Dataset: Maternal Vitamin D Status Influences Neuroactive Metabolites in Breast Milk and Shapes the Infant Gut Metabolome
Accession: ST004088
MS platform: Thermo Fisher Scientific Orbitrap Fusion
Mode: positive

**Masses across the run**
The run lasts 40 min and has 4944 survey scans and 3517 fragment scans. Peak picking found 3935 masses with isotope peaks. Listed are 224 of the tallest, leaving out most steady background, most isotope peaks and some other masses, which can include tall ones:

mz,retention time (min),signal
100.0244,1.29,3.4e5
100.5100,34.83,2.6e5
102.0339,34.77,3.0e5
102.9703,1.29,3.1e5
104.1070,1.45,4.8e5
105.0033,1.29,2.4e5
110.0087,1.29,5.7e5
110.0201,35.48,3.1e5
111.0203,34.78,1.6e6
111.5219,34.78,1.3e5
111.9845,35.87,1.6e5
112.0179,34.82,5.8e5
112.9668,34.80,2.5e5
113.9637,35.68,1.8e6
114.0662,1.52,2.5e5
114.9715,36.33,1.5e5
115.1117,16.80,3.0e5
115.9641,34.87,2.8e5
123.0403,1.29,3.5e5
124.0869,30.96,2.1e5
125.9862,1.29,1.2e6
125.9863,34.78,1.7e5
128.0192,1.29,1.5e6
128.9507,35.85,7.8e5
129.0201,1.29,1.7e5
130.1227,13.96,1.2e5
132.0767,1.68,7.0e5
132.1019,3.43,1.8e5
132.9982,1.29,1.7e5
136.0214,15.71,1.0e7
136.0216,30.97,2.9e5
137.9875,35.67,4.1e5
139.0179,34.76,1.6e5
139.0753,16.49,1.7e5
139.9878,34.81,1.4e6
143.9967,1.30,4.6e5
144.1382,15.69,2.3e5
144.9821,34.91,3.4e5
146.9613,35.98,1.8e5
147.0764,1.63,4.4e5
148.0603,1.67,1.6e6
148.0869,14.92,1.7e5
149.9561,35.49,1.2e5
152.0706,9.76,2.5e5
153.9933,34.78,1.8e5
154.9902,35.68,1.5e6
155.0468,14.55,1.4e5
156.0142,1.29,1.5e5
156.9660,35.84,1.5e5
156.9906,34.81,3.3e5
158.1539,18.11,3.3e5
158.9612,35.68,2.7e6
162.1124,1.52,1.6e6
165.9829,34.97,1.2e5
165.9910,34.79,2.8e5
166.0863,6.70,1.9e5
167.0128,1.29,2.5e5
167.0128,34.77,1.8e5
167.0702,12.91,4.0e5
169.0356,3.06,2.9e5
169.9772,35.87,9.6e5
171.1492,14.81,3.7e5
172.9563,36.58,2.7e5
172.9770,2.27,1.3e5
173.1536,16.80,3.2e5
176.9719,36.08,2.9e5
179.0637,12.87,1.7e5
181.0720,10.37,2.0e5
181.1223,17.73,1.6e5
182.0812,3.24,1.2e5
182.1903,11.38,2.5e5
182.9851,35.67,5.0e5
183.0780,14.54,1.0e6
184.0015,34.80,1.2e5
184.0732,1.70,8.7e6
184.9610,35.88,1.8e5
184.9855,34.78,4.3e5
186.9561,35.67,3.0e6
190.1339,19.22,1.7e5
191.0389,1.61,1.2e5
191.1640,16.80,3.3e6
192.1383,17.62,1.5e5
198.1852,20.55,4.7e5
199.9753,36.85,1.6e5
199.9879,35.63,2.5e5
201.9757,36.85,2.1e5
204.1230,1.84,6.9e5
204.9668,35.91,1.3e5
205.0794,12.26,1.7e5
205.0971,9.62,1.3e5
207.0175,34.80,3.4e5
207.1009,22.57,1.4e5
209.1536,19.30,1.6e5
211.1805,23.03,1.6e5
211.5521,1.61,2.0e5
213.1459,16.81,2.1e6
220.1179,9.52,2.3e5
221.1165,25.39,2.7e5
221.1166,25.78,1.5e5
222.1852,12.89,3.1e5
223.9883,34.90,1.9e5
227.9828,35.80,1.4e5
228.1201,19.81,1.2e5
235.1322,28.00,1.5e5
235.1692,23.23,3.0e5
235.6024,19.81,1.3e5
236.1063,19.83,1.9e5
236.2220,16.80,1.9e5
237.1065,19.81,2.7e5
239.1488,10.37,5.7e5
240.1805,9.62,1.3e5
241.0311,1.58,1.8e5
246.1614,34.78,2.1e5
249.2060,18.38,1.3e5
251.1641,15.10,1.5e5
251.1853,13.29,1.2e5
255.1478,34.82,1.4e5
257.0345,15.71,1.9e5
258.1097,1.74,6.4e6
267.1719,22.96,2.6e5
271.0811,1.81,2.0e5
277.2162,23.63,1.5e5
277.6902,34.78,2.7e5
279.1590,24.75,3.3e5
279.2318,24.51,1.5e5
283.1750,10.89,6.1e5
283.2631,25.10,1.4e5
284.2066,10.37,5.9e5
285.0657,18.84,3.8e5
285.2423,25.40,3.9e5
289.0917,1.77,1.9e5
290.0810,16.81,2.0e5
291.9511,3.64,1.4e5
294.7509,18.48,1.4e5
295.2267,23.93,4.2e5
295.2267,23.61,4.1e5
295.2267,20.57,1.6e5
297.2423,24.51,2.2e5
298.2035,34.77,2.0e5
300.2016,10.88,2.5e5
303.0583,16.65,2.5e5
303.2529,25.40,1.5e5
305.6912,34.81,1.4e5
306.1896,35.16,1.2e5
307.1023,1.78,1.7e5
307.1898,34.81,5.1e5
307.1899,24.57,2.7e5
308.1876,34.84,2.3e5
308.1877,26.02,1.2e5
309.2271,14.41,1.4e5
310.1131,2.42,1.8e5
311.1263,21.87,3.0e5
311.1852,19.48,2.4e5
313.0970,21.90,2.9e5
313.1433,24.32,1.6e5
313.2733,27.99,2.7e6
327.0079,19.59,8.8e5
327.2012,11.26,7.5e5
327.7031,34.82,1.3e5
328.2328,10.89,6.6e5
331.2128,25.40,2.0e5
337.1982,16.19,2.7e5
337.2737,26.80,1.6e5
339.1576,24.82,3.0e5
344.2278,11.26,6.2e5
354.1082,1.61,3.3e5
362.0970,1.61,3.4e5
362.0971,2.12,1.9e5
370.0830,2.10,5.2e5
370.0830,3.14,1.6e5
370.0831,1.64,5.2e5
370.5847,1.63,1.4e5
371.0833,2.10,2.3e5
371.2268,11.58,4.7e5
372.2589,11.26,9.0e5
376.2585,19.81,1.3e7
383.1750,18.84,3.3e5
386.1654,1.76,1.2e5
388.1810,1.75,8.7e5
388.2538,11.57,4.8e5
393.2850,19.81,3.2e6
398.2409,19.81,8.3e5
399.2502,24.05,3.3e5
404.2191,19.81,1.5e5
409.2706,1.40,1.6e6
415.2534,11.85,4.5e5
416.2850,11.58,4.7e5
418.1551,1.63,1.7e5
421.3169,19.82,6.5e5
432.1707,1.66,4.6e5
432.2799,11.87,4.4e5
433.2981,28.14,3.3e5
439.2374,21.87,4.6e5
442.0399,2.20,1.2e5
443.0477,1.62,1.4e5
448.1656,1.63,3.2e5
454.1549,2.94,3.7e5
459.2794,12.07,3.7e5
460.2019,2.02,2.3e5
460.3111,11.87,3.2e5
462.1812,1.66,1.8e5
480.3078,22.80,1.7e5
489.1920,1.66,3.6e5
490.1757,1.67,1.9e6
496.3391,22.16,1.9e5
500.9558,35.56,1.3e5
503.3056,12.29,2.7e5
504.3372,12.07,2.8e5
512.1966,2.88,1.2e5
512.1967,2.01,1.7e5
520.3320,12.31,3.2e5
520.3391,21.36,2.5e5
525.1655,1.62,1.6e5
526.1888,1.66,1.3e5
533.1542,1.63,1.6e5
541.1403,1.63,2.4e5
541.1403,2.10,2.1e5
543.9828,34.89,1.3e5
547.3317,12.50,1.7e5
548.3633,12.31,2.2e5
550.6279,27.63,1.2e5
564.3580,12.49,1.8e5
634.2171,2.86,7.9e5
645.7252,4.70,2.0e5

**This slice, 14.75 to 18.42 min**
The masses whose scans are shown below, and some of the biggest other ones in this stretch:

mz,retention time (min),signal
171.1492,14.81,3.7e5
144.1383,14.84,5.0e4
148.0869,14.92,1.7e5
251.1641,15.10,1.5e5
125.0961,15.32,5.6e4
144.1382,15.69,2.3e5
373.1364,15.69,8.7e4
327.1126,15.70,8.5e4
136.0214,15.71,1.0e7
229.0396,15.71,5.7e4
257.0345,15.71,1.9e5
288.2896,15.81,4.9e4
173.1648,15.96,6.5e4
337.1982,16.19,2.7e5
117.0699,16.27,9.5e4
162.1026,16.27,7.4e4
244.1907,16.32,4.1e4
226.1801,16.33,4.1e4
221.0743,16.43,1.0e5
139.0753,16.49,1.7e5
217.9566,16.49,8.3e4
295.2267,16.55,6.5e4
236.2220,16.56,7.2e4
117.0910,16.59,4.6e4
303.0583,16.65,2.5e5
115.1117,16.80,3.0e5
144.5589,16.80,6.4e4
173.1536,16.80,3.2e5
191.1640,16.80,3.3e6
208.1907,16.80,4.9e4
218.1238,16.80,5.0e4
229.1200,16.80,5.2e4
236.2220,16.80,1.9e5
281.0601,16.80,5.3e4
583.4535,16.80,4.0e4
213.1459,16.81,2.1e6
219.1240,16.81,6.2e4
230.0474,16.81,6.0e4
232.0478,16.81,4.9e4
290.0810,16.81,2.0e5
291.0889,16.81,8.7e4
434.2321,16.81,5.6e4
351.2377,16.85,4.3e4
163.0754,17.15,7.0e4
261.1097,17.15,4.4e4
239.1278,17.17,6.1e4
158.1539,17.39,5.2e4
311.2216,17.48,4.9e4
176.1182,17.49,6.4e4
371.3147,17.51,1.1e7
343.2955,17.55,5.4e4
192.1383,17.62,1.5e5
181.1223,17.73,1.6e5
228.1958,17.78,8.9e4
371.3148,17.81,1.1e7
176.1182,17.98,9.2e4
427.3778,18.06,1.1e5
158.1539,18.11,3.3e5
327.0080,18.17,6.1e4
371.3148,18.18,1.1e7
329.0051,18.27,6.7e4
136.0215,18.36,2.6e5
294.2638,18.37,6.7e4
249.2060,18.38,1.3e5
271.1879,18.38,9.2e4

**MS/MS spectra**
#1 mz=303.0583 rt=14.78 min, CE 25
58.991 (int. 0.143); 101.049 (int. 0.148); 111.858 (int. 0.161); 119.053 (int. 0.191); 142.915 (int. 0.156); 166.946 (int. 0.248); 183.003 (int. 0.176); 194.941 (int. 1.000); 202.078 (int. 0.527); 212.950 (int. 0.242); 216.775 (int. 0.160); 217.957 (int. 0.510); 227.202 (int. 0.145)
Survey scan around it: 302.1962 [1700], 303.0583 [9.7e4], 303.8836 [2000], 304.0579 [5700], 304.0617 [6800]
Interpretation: Likely inorganic or metal-containing ion. (p = 0.80)

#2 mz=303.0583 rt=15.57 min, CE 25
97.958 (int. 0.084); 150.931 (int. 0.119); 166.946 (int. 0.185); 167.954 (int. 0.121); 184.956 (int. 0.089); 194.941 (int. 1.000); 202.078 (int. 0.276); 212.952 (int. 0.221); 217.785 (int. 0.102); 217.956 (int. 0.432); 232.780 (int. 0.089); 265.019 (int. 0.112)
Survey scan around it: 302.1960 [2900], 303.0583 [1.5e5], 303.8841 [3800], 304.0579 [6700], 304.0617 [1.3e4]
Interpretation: Likely inorganic or metal-containing ion. (p = 0.80)

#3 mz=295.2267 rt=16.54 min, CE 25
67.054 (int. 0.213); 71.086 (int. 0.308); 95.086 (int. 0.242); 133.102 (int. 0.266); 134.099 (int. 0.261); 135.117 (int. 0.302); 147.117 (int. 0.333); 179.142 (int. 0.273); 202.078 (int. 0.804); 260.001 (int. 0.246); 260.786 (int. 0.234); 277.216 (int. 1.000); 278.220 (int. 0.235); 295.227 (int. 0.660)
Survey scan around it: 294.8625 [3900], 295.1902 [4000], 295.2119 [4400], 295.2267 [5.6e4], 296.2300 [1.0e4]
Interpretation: Ion formula C18H31O3+; adduct and structure open. (p = 0.97).
Peak formulas, by exact mass:
- m/z 295.227 C18H31O3+ (precursor)
- m/z 277.216 C18H29O2+ loss of H2O
- m/z 179.142 C12H19O+
- m/z 147.117 C11H15+
- m/z 135.117 C10H15+
- m/z 133.102 C10H13+
- m/z 95.086 C7H11+
- m/z 71.086 C5H11+
- m/z 67.054 C5H7+

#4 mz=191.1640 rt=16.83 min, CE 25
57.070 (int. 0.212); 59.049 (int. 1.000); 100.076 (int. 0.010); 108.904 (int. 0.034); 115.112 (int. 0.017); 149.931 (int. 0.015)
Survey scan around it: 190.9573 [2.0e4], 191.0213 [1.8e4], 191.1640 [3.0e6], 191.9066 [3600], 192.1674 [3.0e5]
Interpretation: Ion C10H23O3+, likely [M+H]+ of C10H22O3; structure open. (p = 0.99). Likely class: Organooxygen compounds.
Ranked candidates for C10H22O3 [M+H]+:
- 0.24 1-(1-butoxypropan-2-yloxy)propan-2-ol, CCCCOCC(C)OCC(C)O
- 0.05 2-(2-butoxypropoxy)propan-1-ol, CCCCOC(C)COC(C)CO
- 0.03 3-(3-butoxypropoxy)propan-1-ol, CCCCOCCCOCCCO (in silico)
- 0.68 something else
Peak formulas, by exact mass:
- m/z 59.049 C3H7O+
- m/z 57.070 C4H9+

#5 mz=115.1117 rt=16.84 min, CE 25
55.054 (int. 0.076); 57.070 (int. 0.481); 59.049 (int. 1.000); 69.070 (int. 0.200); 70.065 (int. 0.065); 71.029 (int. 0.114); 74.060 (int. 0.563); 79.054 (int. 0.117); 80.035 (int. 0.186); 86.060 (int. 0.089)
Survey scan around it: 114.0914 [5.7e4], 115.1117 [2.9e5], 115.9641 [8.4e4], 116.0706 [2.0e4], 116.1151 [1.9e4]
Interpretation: Ion C7H15O+, likely [M+H]+ of C7H14O; structure open. (p = 0.91).
Peak formulas, by exact mass:
- m/z 69.070 C5H9+ loss of C2H6O
- m/z 59.049 C3H7O+ loss of C4H8
- m/z 57.070 C4H9+ loss of C3H6O
- m/z 55.054 C4H7+ loss of C3H8O

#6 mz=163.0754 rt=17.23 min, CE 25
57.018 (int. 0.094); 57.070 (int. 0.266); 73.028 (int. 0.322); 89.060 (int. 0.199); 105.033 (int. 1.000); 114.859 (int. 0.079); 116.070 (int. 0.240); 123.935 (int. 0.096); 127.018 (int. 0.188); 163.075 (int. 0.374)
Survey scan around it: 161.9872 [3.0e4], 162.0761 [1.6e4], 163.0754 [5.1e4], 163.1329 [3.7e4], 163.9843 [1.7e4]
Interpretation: Ion formula C10H11O2+; adduct and structure open. (p = 1.00).
Ranked candidates for C10H10O2 [M+H]+:
- 0.47 Benzoylacetone, CC(=O)CC(=O)c1ccccc1
- 0.10 Allyl benzoate, C=CCOC(=O)c1ccccc1
- 0.43 something else
Peak formulas, by exact mass:
- m/z 163.075 C10H11O2+ (precursor)
- m/z 105.033 C7H5O+ loss of C3H6O
- m/z 73.028 C3H5O2+ loss of C7H6

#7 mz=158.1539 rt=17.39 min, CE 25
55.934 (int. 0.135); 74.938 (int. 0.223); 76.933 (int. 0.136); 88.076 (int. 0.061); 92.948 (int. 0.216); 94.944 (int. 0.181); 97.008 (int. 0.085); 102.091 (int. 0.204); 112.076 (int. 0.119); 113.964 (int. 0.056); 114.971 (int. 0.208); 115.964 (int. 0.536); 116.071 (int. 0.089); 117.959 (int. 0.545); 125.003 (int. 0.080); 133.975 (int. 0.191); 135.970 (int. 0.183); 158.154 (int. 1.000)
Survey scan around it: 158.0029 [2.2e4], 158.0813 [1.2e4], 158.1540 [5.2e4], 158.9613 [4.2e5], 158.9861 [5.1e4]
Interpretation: Ion formula probably C9H20NO+. The call may need more than this one scan. Much of the strong signal is not assigned to this ion.

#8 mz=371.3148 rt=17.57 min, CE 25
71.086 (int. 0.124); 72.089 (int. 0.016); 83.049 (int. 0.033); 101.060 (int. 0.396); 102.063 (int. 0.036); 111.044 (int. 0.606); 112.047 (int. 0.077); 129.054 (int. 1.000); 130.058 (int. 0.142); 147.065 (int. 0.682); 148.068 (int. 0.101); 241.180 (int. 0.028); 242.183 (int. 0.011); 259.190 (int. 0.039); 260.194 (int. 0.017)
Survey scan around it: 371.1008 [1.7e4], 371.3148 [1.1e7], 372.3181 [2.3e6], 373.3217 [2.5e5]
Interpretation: C22H42O4, seen as [M+H]+. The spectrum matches Di(2-ethylhexyl) adipate, CCCCC(CC)COC(=O)CCCCC(=O)OCC(CC)CCCC (MSI level 2). Class: Lipids and lipid-like molecules > Fatty Acyls.
Peak formulas, by exact mass:
- m/z 259.190 C14H27O4+ (piece *OC(=O)CCCCC(=O)OCC(CC)CCCC)
- m/z 241.180 C14H25O3+ (piece *C(=O)CCCCC(=O)OCC(CC)CCCC)
- m/z 147.065 C6H11O4+
- m/z 129.054 C6H9O3+
- m/z 111.044 C6H7O2+
- m/z 101.060 C5H9O2+
- m/z 83.049 C5H7O+
- m/z 71.086 C5H11+

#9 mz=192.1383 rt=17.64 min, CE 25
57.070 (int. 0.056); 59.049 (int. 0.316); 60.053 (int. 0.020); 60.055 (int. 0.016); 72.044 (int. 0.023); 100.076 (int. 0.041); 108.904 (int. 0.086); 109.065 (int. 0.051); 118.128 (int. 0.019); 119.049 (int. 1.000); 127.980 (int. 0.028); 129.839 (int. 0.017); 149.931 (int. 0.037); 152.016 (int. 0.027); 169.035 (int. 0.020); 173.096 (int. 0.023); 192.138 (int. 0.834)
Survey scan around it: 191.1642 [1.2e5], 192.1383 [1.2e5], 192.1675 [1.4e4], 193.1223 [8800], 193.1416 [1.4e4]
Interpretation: Ion formula C12H18NO+; adduct and structure open. (p = 1.00). Likely class: Benzene and substituted derivatives.
Peak formulas, by exact mass:
- m/z 192.138 C12H18NO+ (precursor)
- m/z 119.049 C8H7O+ loss of C4H11N
- m/z 109.065 C7H9O+ loss of C5H9N
- m/z 100.076 C5H10NO+ loss of C7H8
- m/z 59.049 C3H7O+
- m/z 57.070 C4H9+

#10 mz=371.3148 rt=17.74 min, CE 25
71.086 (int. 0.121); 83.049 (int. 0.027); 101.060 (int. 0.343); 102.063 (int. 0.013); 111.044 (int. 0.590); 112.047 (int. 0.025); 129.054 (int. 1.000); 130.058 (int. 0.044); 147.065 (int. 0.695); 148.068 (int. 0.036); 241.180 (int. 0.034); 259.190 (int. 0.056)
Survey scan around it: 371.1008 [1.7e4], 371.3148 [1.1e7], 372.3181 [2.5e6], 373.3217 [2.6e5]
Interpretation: [M+H]+ of Di(2-ethylhexyl) adipate (C22H42O4); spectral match. CCCCC(CC)COC(=O)CCCCC(=O)OCC(CC)CCCC. Belongs to Fatty Acyls.
Peak formulas, by exact mass:
- m/z 259.190 C14H27O4+ (piece *OC(=O)CCCCC(=O)OCC(CC)CCCC)
- m/z 241.180 C14H25O3+ (piece *C(=O)CCCCC(=O)OCC(CC)CCCC)
- m/z 147.065 C6H11O4+
- m/z 129.054 C6H9O3+
- m/z 111.044 C6H7O2+
- m/z 101.060 C5H9O2+
- m/z 83.049 C5H7O+
- m/z 71.086 C5H11+

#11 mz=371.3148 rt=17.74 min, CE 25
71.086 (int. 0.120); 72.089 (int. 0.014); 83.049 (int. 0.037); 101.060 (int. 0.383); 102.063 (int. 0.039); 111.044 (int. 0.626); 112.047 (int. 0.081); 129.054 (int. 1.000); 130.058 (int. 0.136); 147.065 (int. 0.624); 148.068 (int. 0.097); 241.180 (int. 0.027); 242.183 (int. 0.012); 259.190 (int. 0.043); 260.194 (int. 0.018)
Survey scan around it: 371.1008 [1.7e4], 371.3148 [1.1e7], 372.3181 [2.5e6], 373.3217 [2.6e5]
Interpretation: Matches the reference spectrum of Di(2-ethylhexyl) adipate. Formula C22H42O4, ion [M+H]+, structure CCCCC(CC)COC(=O)CCCCC(=O)OCC(CC)CCCC. Compound class: Lipids and lipid-like molecules / Fatty Acyls.
Peak formulas, by exact mass:
- m/z 259.190 C14H27O4+ (piece *OC(=O)CCCCC(=O)OCC(CC)CCCC)
- m/z 241.180 C14H25O3+ (piece *C(=O)CCCCC(=O)OCC(CC)CCCC)
- m/z 147.065 C6H11O4+
- m/z 129.054 C6H9O3+
- m/z 111.044 C6H7O2+
- m/z 101.060 C5H9O2+
- m/z 83.049 C5H7O+
- m/z 71.086 C5H11+

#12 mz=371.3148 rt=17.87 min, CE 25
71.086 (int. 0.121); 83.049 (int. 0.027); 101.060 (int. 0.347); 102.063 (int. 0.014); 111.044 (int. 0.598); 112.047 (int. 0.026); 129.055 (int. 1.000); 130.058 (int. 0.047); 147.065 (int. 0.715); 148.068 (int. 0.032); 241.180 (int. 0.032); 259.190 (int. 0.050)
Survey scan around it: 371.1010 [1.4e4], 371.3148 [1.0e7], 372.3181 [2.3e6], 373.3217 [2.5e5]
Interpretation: Putatively Di(2-ethylhexyl) adipate (C22H42O4, [M+H]+): CCCCC(CC)COC(=O)CCCCC(=O)OCC(CC)CCCC. Belongs to Lipids and lipid-like molecules / Fatty Acyls.
Peak formulas, by exact mass:
- m/z 259.190 C14H27O4+ (piece *OC(=O)CCCCC(=O)OCC(CC)CCCC)
- m/z 241.180 C14H25O3+ (piece *C(=O)CCCCC(=O)OCC(CC)CCCC)
- m/z 147.065 C6H11O4+
- m/z 129.055 C6H9O3+
- m/z 111.044 C6H7O2+
- m/z 101.060 C5H9O2+
- m/z 83.049 C5H7O+
- m/z 71.086 C5H11+

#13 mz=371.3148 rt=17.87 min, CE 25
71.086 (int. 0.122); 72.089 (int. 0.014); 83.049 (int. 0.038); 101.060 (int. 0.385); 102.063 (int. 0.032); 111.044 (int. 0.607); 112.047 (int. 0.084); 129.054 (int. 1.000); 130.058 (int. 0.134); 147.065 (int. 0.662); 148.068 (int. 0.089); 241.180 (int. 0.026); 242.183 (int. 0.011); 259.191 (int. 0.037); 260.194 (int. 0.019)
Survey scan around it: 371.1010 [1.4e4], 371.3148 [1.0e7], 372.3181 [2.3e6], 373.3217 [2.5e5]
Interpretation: [M+H]+, C22H42O4, CCCCC(CC)COC(=O)CCCCC(=O)OCC(CC)CCCC, Di(2-ethylhexyl) adipate [level 2]. Compound class: Fatty Acyls.
Peak formulas, by exact mass:
- m/z 259.191 C14H27O4+ (piece *OC(=O)CCCCC(=O)OCC(CC)CCCC)
- m/z 241.180 C14H25O3+ (piece *C(=O)CCCCC(=O)OCC(CC)CCCC)
- m/z 147.065 C6H11O4+
- m/z 129.054 C6H9O3+
- m/z 111.044 C6H7O2+
- m/z 101.060 C5H9O2+
- m/z 83.049 C5H7O+
- m/z 71.086 C5H11+

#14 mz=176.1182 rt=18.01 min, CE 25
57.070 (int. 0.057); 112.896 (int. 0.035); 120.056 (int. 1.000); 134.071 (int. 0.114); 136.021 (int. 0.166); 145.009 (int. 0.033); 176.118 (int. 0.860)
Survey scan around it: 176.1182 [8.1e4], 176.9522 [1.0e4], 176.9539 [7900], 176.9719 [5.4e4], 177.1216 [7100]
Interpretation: Ion formula C10H14N3+; adduct and structure open. (p = 1.00).
Peak formulas, by exact mass:
- m/z 176.118 C10H14N3+ (precursor)
- m/z 134.071 C7H8N3+ loss of C3H6
- m/z 120.056 C6H6N3+ loss of C4H8
- m/z 57.070 C4H9+

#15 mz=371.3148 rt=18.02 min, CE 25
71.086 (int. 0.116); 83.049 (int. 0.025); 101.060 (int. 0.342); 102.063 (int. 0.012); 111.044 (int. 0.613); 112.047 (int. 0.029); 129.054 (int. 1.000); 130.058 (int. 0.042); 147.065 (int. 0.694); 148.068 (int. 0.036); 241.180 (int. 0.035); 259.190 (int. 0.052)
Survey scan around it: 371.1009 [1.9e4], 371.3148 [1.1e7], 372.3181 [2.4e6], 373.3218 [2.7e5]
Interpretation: [M+H]+, C22H42O4, CCCCC(CC)COC(=O)CCCCC(=O)OCC(CC)CCCC, Di(2-ethylhexyl) adipate [level 2]. Compound class: Lipids and lipid-like molecules > Fatty Acyls.
Peak formulas, by exact mass:
- m/z 259.190 C14H27O4+ (piece *OC(=O)CCCCC(=O)OCC(CC)CCCC)
- m/z 241.180 C14H25O3+ (piece *C(=O)CCCCC(=O)OCC(CC)CCCC)
- m/z 147.065 C6H11O4+
- m/z 129.054 C6H9O3+
- m/z 111.044 C6H7O2+
- m/z 101.060 C5H9O2+
- m/z 83.049 C5H7O+
- m/z 71.086 C5H11+

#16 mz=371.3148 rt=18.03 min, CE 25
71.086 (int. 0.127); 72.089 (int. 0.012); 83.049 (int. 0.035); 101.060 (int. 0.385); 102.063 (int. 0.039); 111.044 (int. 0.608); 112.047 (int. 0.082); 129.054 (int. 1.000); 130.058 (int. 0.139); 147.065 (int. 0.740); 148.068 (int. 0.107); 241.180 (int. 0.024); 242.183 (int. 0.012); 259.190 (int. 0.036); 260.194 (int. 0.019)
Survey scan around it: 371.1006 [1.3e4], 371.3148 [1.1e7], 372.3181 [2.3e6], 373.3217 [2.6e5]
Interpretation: C22H42O4, seen as [M+H]+. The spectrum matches Di(2-ethylhexyl) adipate, CCCCC(CC)COC(=O)CCCCC(=O)OCC(CC)CCCC (MSI level 2). (Lipids and lipid-like molecules > Fatty Acyls).
Peak formulas, by exact mass:
- m/z 259.190 C14H27O4+ (piece *OC(=O)CCCCC(=O)OCC(CC)CCCC)
- m/z 241.180 C14H25O3+ (piece *C(=O)CCCCC(=O)OCC(CC)CCCC)
- m/z 147.065 C6H11O4+
- m/z 129.054 C6H9O3+
- m/z 111.044 C6H7O2+
- m/z 101.060 C5H9O2+
- m/z 83.049 C5H7O+
- m/z 71.086 C5H11+

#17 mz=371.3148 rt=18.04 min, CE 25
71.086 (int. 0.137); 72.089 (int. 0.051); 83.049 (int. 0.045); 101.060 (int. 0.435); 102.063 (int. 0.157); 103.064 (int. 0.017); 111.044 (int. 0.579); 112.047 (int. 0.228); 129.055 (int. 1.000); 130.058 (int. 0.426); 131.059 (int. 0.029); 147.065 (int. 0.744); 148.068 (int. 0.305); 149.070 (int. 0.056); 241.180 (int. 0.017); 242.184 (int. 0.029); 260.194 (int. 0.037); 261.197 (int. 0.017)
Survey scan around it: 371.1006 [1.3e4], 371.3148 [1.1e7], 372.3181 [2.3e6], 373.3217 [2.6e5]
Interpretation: Formula C22H42O4, ion [M+H]+. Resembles Di(2-ethylhexyl) adipate (CCCCC(CC)COC(=O)CCCCC(=O)OCC(CC)CCCC) but not peak for peak; possibly an isomer. Belongs to Lipids and lipid-like molecules / Fatty Acyls.
Peak formulas, by exact mass:
- m/z 241.180 C14H25O3+
- m/z 147.065 C6H11O4+
- m/z 129.055 C6H9O3+
- m/z 111.044 C6H7O2+
- m/z 101.060 C5H9O2+
- m/z 83.049 C5H7O+
- m/z 71.086 C5H11+

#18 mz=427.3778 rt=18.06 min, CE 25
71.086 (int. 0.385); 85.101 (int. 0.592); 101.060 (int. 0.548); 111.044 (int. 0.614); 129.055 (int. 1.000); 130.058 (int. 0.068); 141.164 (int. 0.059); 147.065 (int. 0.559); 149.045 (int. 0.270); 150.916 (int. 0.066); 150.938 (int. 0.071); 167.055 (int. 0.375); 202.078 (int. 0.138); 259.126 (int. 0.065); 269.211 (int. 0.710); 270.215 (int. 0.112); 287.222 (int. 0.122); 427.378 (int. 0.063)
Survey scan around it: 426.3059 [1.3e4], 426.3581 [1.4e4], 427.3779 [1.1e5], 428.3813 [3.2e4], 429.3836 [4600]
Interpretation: Ion C26H51O4+, likely [M+H]+ of C26H50O4; structure open. (p = 0.99). Likely class: Fatty Acyls.
Ranked candidates for C26H50O4 [M+H]+:
- 0.21 bis(8-methylnonyl) hexanedioate, CC(C)CCCCCCCOC(=O)CCCCC(=O)OCCCCCCCC(C)C
- 0.05 didecyl hexanedioate, CCCCCCCCCCOC(=O)CCCCC(=O)OCCCCCCCCCC
- 0.04 CC(C)CCCC(C)CCOC(=O)CCCCC(=O)OCCC(C)CCCC(C)C (in silico)
- 0.04 bis(5-methyl-2-propan-2-ylhexyl) hexanedioate, CC(C)CCC(COC(=O)CCCCC(=O)OCC(CCC(C)C)C(C)C)C(C)C
- 0.04 bis(2-ethyloctyl) hexanedioate, CCCCCCC(CC)COC(=O)CCCCC(=O)OCC(CC)CCCCCC
- 0.62 something else
Peak formulas, by exact mass:
- m/z 427.378 C26H51O4+ (precursor)
- m/z 287.222 C16H31O4+
- m/z 269.211 C16H29O3+
- m/z 147.065 C6H11O4+
- m/z 141.164 C10H21+
- m/z 129.055 C6H9O3+
- m/z 111.044 C6H7O2+
- m/z 101.060 C5H9O2+
- m/z 85.101 C6H13+
- m/z 71.086 C5H11+

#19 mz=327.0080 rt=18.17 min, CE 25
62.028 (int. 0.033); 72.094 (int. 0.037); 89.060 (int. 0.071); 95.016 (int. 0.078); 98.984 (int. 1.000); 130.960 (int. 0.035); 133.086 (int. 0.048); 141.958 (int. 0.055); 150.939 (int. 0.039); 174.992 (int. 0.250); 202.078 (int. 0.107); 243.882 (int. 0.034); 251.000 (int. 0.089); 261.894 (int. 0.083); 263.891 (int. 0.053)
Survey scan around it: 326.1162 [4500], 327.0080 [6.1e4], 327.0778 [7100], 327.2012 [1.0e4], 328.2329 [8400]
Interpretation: Ion formula C9H19Cl3O4P+; adduct and structure open. (p = 0.98). Likely class: Organic phosphoric acids and derivatives.
Ranked candidates for C9H18Cl3O4P [M+H]+:
- 0.28 Tris(1-chloro-2-propyl)phosphate, CC(CCl)OP(=O)(OC(C)CCl)OC(C)CCl
- 0.05 bis(1-chloropropan-2-yl) 2-chloropropyl phosphate, CC(Cl)COP(=O)(OC(C)CCl)OC(C)CCl
- 0.04 Tris(2-chloropropyl) phosphate, CC(Cl)COP(=O)(OCC(C)Cl)OCC(C)Cl
- 0.63 something else

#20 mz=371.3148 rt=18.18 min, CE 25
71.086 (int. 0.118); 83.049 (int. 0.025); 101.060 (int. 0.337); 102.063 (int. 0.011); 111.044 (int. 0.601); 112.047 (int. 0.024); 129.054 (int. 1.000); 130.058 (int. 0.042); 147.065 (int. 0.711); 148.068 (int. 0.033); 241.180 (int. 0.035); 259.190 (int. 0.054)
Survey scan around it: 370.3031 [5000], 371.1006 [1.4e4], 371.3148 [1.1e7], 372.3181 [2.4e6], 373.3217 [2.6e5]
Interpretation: Level 2: Di(2-ethylhexyl) adipate | C22H42O4 | [M+H]+ | CCCCC(CC)COC(=O)CCCCC(=O)OCC(CC)CCCC. Belongs to Lipids and lipid-like molecules / Fatty Acyls.
Peak formulas, by exact mass:
- m/z 259.190 C14H27O4+ (piece *OC(=O)CCCCC(=O)OCC(CC)CCCC)
- m/z 241.180 C14H25O3+ (piece *C(=O)CCCCC(=O)OCC(CC)CCCC)
- m/z 147.065 C6H11O4+
- m/z 129.054 C6H9O3+
- m/z 111.044 C6H7O2+
- m/z 101.060 C5H9O2+
- m/z 83.049 C5H7O+
- m/z 71.086 C5H11+

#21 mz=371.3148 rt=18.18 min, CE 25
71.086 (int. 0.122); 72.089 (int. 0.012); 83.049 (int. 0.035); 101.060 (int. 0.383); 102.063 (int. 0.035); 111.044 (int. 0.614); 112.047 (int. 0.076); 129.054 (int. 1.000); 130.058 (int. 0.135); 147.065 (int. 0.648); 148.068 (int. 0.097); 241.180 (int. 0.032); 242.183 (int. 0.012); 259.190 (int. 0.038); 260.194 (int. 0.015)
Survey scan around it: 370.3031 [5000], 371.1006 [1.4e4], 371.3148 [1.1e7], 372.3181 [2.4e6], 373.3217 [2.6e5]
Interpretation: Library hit: Di(2-ethylhexyl) adipate; C22H42O4; [M+H]+; CCCCC(CC)COC(=O)CCCCC(=O)OCC(CC)CCCC. Compound class: Lipids and lipid-like molecules / Fatty Acyls.
Peak formulas, by exact mass:
- m/z 259.190 C14H27O4+ (piece *OC(=O)CCCCC(=O)OCC(CC)CCCC)
- m/z 241.180 C14H25O3+ (piece *C(=O)CCCCC(=O)OCC(CC)CCCC)
- m/z 147.065 C6H11O4+
- m/z 129.054 C6H9O3+
- m/z 111.044 C6H7O2+
- m/z 101.060 C5H9O2+
- m/z 83.049 C5H7O+
- m/z 71.086 C5H11+

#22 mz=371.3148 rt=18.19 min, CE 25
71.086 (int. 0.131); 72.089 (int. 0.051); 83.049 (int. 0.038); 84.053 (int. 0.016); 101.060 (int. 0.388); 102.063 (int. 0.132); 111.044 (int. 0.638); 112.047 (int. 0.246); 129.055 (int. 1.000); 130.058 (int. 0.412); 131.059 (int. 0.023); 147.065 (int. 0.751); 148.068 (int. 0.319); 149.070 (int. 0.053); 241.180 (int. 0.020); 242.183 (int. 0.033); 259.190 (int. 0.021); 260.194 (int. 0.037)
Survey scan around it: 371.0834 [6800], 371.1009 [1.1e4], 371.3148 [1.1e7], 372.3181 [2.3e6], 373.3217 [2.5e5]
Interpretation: C22H42O4, [M+H]+: Di(2-ethylhexyl) adipate or an isomer (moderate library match). CCCCC(CC)COC(=O)CCCCC(=O)OCC(CC)CCCC. Belongs to Lipids and lipid-like molecules / Fatty Acyls.
Peak formulas, by exact mass:
- m/z 259.190 C14H27O4+
- m/z 241.180 C14H25O3+
- m/z 147.065 C6H11O4+
- m/z 129.055 C6H9O3+
- m/z 111.044 C6H7O2+
- m/z 101.060 C5H9O2+
- m/z 83.049 C5H7O+
- m/z 71.086 C5H11+

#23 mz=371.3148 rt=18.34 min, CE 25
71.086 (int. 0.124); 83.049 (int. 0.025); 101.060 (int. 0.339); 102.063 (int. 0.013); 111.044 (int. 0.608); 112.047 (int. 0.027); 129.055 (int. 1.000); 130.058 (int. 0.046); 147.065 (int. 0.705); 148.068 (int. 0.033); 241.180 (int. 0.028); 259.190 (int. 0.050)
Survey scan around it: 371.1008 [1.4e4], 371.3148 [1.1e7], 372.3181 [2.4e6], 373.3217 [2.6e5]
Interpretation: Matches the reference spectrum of Di(2-ethylhexyl) adipate. Formula C22H42O4, ion [M+H]+, structure C(CC)(CCCC)COC(=O)CCCCC(=O)OCC(CC)CCCC. Belongs to Lipids and lipid-like molecules > Fatty Acyls.
Peak formulas, by exact mass:
- m/z 259.190 C14H27O4+ (piece *OC(=O)CCCCC(=O)OCC(CC)CCCC)
- m/z 241.180 C14H25O3+ (piece *C(=O)CCCCC(=O)OCC(CC)CCCC)
- m/z 147.065 C6H11O4+
- m/z 129.055 C6H9O3+
- m/z 111.044 C6H7O2+
- m/z 101.060 C5H9O2+
- m/z 83.049 C5H7O+
- m/z 71.086 C5H11+

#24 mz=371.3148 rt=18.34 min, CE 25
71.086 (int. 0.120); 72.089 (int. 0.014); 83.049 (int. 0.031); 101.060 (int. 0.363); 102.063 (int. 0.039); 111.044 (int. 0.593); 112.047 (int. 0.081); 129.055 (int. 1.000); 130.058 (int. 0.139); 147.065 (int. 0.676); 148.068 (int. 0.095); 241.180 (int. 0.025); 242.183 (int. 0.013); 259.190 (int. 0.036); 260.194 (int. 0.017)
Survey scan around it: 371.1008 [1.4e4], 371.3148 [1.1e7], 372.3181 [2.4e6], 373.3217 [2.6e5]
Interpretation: C22H42O4, seen as [M+H]+. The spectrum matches Di(2-ethylhexyl) adipate, CCCCC(CC)COC(=O)CCCCC(=O)OCC(CC)CCCC (MSI level 2). (Lipids and lipid-like molecules / Fatty Acyls).
Peak formulas, by exact mass:
- m/z 259.190 C14H27O4+ (piece *OC(=O)CCCCC(=O)OCC(CC)CCCC)
- m/z 241.180 C14H25O3+ (piece *C(=O)CCCCC(=O)OCC(CC)CCCC)
- m/z 147.065 C6H11O4+
- m/z 129.055 C6H9O3+
- m/z 111.044 C6H7O2+
- m/z 101.060 C5H9O2+
- m/z 83.049 C5H7O+
- m/z 71.086 C5H11+

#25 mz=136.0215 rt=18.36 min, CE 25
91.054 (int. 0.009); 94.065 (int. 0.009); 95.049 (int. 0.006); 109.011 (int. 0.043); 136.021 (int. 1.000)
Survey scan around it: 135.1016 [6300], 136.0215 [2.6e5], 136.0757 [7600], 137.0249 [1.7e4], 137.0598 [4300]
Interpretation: Ion formula C7H6NS+; adduct and structure open. (p = 0.97). Likely class: Benzothiazoles.
Peak formulas, by exact mass:
- m/z 136.021 C7H6NS+ (precursor)
- m/z 109.011 C6H5S+ loss of HCN

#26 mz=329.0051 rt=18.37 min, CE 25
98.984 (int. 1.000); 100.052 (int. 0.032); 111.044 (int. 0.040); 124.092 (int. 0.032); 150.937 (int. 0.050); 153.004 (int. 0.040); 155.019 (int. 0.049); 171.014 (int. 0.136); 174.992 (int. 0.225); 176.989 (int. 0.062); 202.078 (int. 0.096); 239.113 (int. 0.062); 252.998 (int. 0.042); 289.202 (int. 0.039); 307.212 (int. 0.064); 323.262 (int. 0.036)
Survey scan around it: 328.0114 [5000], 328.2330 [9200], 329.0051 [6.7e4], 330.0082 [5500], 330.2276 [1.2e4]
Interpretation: Ion formula probably C9H19Cl3O4P+. What was isolated is the M+2 isotope of that ion. (p = 0.83)

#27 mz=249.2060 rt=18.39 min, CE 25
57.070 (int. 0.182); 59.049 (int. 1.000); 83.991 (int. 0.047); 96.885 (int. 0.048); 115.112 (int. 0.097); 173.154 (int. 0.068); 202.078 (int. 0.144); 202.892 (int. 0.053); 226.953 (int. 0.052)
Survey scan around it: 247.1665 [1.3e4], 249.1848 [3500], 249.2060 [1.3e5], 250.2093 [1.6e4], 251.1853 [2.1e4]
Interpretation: Ion C13H29O4+, likely [M+H]+ of C13H28O4; structure open. (p = 0.97). Likely class: Organooxygen compounds.
Ranked candidates for C13H28O4 [M+H]+:
- 0.11 Tri(propylene glycol) butyl ether, CCCCOCC(C)OCC(C)OCC(C)O
- 0.04 2-[2-(2-butoxypropoxy)propoxy]propan-1-ol, CCCCOC(C)COC(C)COC(C)CO
- 0.03 3-[3-(3-butoxypropoxy)propoxy]propan-1-ol, CCCCOCCCOCCCOCCCO
- 0.82 something else
Peak formulas, by exact mass:
- m/z 173.154 C10H21O2+ loss of C3H8O2
- m/z 115.112 C7H15O+
- m/z 59.049 C3H7O+
- m/z 57.070 C4H9+

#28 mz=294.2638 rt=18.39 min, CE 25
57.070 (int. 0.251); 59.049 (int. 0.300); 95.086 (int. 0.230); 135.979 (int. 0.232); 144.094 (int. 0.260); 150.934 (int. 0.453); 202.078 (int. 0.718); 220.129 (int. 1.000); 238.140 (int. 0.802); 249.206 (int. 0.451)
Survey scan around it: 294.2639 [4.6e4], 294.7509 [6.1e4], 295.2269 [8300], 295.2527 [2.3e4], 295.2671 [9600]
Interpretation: Mass differences fit C2H7N to 249.206. By mass alone: 59.049 C3H7O+, 57.070 C4H9+. The spectrum may be mixed.

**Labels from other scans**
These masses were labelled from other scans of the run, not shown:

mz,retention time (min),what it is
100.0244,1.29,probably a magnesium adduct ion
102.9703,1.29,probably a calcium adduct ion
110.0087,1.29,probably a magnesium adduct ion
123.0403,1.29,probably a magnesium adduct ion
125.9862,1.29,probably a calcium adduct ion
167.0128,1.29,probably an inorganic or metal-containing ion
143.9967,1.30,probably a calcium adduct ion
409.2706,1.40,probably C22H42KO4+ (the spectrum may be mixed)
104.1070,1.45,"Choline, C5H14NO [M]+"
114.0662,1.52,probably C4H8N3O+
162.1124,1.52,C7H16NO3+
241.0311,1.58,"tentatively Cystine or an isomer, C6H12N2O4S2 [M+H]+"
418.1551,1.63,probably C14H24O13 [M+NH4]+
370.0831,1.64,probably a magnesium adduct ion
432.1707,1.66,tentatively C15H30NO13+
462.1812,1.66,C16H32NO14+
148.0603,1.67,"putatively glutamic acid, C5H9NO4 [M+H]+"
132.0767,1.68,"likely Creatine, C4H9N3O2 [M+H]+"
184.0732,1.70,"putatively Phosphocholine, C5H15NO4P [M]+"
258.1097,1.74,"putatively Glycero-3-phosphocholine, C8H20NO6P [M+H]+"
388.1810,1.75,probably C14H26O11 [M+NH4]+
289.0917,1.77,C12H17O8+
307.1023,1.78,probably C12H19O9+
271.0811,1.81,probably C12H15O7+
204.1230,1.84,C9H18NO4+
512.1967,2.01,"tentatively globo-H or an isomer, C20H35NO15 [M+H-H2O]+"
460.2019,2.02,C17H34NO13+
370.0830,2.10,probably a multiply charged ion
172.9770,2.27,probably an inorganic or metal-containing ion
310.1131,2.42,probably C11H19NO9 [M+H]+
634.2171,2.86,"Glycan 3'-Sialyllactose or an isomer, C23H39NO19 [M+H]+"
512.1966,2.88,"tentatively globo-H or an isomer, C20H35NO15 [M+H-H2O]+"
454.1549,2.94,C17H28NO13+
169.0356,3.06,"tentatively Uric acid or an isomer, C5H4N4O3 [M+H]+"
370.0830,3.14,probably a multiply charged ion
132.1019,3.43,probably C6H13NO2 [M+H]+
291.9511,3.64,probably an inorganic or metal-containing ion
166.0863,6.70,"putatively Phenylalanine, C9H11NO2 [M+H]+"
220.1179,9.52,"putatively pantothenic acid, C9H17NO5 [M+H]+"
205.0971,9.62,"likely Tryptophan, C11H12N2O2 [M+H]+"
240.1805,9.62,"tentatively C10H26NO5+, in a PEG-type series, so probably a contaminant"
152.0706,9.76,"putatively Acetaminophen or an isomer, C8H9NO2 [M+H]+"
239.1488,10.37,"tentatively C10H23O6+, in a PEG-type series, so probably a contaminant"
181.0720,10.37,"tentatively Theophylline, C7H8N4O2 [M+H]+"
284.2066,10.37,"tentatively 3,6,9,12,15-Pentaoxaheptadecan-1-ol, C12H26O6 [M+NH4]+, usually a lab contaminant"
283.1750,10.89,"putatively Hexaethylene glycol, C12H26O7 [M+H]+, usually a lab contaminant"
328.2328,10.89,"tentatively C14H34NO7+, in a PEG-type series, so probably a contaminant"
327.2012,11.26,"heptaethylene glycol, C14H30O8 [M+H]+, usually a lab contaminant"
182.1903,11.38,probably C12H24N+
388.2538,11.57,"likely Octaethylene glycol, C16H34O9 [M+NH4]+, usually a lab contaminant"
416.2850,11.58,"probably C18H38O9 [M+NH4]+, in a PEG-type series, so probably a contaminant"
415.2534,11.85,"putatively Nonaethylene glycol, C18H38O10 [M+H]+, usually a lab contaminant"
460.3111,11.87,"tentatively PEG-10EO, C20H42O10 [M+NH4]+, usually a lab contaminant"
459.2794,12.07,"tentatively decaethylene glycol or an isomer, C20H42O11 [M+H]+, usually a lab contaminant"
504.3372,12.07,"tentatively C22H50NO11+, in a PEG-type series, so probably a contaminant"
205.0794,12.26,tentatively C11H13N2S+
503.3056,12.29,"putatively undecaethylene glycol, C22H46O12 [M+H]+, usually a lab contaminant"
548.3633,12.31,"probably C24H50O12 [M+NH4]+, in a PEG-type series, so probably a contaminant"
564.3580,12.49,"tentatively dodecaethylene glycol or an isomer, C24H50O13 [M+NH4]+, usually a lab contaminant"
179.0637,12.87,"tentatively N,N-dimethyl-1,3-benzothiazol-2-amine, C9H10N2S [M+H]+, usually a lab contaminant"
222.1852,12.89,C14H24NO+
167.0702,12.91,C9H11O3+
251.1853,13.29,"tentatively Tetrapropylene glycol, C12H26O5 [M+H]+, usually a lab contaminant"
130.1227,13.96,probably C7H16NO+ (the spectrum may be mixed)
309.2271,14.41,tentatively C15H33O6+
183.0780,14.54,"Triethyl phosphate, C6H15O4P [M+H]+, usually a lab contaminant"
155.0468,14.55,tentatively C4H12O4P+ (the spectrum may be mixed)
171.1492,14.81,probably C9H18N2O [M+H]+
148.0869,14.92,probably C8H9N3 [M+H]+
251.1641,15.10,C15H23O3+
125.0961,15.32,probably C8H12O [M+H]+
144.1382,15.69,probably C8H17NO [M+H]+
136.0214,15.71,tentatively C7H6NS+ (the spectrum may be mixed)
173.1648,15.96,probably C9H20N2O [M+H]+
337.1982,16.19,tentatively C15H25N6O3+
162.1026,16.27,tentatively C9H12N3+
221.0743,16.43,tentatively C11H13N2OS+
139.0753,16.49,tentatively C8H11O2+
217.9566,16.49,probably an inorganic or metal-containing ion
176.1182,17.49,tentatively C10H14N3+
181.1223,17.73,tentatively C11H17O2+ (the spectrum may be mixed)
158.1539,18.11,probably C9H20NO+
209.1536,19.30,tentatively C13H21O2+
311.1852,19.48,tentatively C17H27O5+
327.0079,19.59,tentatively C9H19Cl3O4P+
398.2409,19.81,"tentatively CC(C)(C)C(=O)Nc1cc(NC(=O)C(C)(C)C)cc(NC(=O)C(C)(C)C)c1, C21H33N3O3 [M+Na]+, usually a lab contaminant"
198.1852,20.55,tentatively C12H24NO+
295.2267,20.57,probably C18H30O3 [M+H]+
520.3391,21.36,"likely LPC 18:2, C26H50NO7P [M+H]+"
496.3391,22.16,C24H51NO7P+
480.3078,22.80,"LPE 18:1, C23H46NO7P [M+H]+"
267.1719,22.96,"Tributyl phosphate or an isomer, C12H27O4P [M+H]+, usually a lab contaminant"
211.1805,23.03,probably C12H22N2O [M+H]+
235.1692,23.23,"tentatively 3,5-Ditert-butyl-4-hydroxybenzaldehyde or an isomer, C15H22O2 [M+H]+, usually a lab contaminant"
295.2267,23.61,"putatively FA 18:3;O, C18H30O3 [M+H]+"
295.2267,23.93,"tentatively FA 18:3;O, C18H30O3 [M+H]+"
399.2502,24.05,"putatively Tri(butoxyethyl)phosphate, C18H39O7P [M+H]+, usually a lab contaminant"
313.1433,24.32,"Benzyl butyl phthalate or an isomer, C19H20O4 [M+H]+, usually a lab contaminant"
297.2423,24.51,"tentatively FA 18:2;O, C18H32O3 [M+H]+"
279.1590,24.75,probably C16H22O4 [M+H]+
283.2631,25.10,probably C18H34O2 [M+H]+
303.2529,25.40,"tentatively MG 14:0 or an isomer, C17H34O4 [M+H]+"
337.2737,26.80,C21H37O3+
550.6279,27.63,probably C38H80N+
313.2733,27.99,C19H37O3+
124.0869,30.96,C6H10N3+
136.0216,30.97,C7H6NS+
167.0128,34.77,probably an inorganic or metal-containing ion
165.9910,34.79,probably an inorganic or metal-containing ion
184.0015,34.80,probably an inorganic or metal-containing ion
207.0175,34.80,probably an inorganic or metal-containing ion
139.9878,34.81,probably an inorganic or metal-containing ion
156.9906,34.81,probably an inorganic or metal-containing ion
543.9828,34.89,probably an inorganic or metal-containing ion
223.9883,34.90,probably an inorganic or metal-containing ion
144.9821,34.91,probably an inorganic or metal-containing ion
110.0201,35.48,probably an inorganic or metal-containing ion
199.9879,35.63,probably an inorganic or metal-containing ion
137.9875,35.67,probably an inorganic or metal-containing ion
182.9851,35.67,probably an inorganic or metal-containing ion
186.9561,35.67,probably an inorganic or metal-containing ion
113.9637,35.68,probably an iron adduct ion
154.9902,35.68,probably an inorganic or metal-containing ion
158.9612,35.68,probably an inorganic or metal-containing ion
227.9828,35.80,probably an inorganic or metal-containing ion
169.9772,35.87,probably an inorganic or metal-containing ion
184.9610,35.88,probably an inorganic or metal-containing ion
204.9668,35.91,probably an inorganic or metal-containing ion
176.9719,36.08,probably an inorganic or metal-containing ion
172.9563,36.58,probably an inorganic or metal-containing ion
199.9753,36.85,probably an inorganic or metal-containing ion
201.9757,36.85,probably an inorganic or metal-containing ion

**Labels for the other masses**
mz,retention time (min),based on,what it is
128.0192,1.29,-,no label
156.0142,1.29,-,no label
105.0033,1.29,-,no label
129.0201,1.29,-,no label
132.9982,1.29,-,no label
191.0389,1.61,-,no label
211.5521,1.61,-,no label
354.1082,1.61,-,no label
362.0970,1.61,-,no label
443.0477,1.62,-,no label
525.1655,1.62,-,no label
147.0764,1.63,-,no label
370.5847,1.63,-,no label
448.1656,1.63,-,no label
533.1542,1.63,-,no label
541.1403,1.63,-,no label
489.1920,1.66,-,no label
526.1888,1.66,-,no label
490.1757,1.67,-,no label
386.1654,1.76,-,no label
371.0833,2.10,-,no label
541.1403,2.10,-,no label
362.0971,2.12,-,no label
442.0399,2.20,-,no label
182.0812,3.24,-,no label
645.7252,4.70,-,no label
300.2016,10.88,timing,"probably [M+NH4]+ of the molecule that gives 283.1750 (putatively Hexaethylene glycol), usually a lab contaminant"
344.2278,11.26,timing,"probably [M+NH4]+ of the molecule that gives 327.2012 (heptaethylene glycol), usually a lab contaminant"
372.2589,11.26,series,"likely a PEG-type polymer or detergent, one of a series 44.026 Da apart in neutral mass"
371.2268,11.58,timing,"probably [M+H]+ of the molecule that gives 388.2538 (likely Octaethylene glycol), usually a lab contaminant"
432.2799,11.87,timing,"probably [M+NH4]+ of the molecule that gives 415.2534 (putatively Nonaethylene glycol), usually a lab contaminant"
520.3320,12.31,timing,"probably [M+NH4]+ of the molecule that gives 503.3056 (putatively undecaethylene glycol), usually a lab contaminant"
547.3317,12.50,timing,"probably [M+H]+ of the molecule that gives 564.3580 (tentatively dodecaethylene glycol or an isomer), usually a lab contaminant"
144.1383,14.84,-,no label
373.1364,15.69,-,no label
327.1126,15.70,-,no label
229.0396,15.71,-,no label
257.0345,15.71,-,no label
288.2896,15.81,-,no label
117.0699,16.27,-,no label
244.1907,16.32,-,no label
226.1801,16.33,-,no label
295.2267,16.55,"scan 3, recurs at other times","C18H31O3+ (perhaps background, or a peak's tail)"
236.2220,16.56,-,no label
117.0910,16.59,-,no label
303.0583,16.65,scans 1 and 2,probably an inorganic or metal-containing ion
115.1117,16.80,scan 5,probably C7H14O [M+H]+
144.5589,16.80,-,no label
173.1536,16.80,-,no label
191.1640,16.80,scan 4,probably C10H22O3 [M+H]+
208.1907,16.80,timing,probably [M+NH4]+ of the molecule that gives 191.1640 (C10H22O3)
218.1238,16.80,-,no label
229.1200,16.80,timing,probably [M+K]+ of the molecule that gives 191.1640 (C10H22O3)
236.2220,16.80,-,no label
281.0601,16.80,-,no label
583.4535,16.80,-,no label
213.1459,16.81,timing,probably [M+Na]+ of the molecule that gives 191.1640 (C10H22O3)
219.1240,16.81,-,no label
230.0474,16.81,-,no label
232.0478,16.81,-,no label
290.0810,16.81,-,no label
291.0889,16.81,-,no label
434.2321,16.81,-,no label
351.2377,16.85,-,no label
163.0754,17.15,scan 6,C10H11O2+
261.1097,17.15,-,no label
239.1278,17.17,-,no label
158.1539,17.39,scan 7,tentatively C9H20NO+ (the spectrum may be mixed)
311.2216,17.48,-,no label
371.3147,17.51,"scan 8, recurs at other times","putatively Di(2-ethylhexyl) adipate, C22H42O4 [M+H]+, usually a lab contaminant (perhaps background, or a peak's tail)"
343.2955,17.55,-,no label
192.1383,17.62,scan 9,C12H18NO+
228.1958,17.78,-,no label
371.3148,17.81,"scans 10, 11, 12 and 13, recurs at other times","putatively Di(2-ethylhexyl) adipate, C22H42O4 [M+H]+, usually a lab contaminant (perhaps background, or a peak's tail)"
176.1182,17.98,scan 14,C10H14N3+
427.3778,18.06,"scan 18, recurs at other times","probably C26H50O4 [M+H]+ (perhaps background, or a peak's tail)"
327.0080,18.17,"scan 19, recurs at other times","C9H19Cl3O4P+ (perhaps background, or a peak's tail)"
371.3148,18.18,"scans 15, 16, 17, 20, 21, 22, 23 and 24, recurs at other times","putatively Di(2-ethylhexyl) adipate, C22H42O4 [M+H]+, usually a lab contaminant (perhaps background, or a peak's tail)"
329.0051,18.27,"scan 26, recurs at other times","perhaps an isotope peak of C9H19Cl3O4P+ (perhaps background, or a peak's tail)"
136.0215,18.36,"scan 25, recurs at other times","C7H6NS+ (perhaps background, or a peak's tail)"
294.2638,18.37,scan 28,no label
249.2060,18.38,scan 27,probably C13H28O4 [M+H]+
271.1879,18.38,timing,probably [M+Na]+ of the molecule that gives 249.2060 (C13H28O4)
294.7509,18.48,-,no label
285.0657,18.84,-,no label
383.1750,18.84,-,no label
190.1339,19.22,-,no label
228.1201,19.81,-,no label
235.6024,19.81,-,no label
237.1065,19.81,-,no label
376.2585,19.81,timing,"probably [M+H]+ of the molecule that gives 398.2409 (C21H33N3O3), usually a lab contaminant"
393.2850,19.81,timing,"probably [M+NH4]+ of the molecule that gives 398.2409 (C21H33N3O3), usually a lab contaminant"
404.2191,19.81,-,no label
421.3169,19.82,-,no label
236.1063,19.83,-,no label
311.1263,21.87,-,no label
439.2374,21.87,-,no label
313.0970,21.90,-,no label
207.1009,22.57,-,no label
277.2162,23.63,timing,probably [M+H-H2O]+ of the molecule that gives 295.2267 (putatively FA 18:3;O)
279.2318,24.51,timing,probably [M+H-H2O]+ of the molecule that gives 297.2423 (tentatively FA 18:2;O)
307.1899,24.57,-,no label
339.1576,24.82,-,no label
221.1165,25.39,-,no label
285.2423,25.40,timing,probably [M+H-H2O]+ of the molecule that gives 303.2529 (tentatively MG 14:0 or an isomer)
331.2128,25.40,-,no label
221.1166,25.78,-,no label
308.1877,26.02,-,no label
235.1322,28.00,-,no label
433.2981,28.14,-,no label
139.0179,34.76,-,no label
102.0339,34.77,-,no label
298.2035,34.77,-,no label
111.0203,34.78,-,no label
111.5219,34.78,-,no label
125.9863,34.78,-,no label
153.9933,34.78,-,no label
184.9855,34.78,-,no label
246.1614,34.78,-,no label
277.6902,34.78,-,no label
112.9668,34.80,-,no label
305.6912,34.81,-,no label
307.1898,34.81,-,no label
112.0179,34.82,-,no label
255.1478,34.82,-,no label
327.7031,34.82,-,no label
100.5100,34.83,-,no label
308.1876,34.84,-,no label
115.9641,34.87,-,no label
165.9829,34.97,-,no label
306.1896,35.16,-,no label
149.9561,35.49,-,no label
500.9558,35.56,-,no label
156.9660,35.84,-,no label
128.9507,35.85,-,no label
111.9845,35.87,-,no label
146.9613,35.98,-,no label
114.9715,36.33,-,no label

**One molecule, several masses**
- At 10.89 min, 2 masses probably come from one molecule, putatively Hexaethylene glycol (C12H26O7), usually a lab contaminant: 283.1750 [M+H]+ and 300.2016 [M+NH4]+.
- At 11.26 min, 2 masses probably come from one molecule, heptaethylene glycol (C14H30O8), usually a lab contaminant: 327.2012 [M+H]+ and 344.2278 [M+NH4]+.
- At 11.57 min, 2 masses probably come from one molecule, likely Octaethylene glycol (C16H34O9), usually a lab contaminant: 388.2538 [M+NH4]+ and 371.2268 [M+H]+.
- At 11.85 min, 2 masses probably come from one molecule, putatively Nonaethylene glycol (C18H38O10), usually a lab contaminant: 415.2534 [M+H]+ and 432.2799 [M+NH4]+.
- At 12.29 min, 2 masses probably come from one molecule, putatively undecaethylene glycol (C22H46O12), usually a lab contaminant: 503.3056 [M+H]+ and 520.3320 [M+NH4]+.
- At 12.49 min, 2 masses probably come from one molecule, tentatively dodecaethylene glycol or an isomer (C24H50O13), usually a lab contaminant: 564.3580 [M+NH4]+ and 547.3317 [M+H]+.
- At 16.80 min, 4 masses probably come from one molecule, C10H22O3: 191.1640 [M+H]+, 213.1459 [M+Na]+, 208.1907 [M+NH4]+ and 229.1200 [M+K]+.
- At 18.38 min, 2 masses probably come from one molecule, C13H28O4: 249.2060 [M+H]+ and 271.1879 [M+Na]+.
- At 19.81 min, 3 masses probably come from one molecule, tentatively CC(C)(C)C(=O)Nc1cc(NC(=O)C(C)(C)C)cc(NC(=O)C(C)(C)C)c1 (C21H33N3O3), usually a lab contaminant: 398.2409 [M+Na]+, 376.2585 [M+H]+ and 393.2850 [M+NH4]+.
- At 23.61 min, 2 masses probably come from one molecule, putatively FA 18:3;O (C18H30O3): 295.2267 [M+H]+ and 277.2162 [M+H-H2O]+.
- At 24.51 min, 2 masses probably come from one molecule, tentatively FA 18:2;O (C18H32O3): 297.2423 [M+H]+ and 279.2318 [M+H-H2O]+.
- At 25.40 min, 2 masses probably come from one molecule, tentatively MG 14:0 or an isomer (C17H34O4): 303.2529 [M+H]+ and 285.2423 [M+H-H2O]+.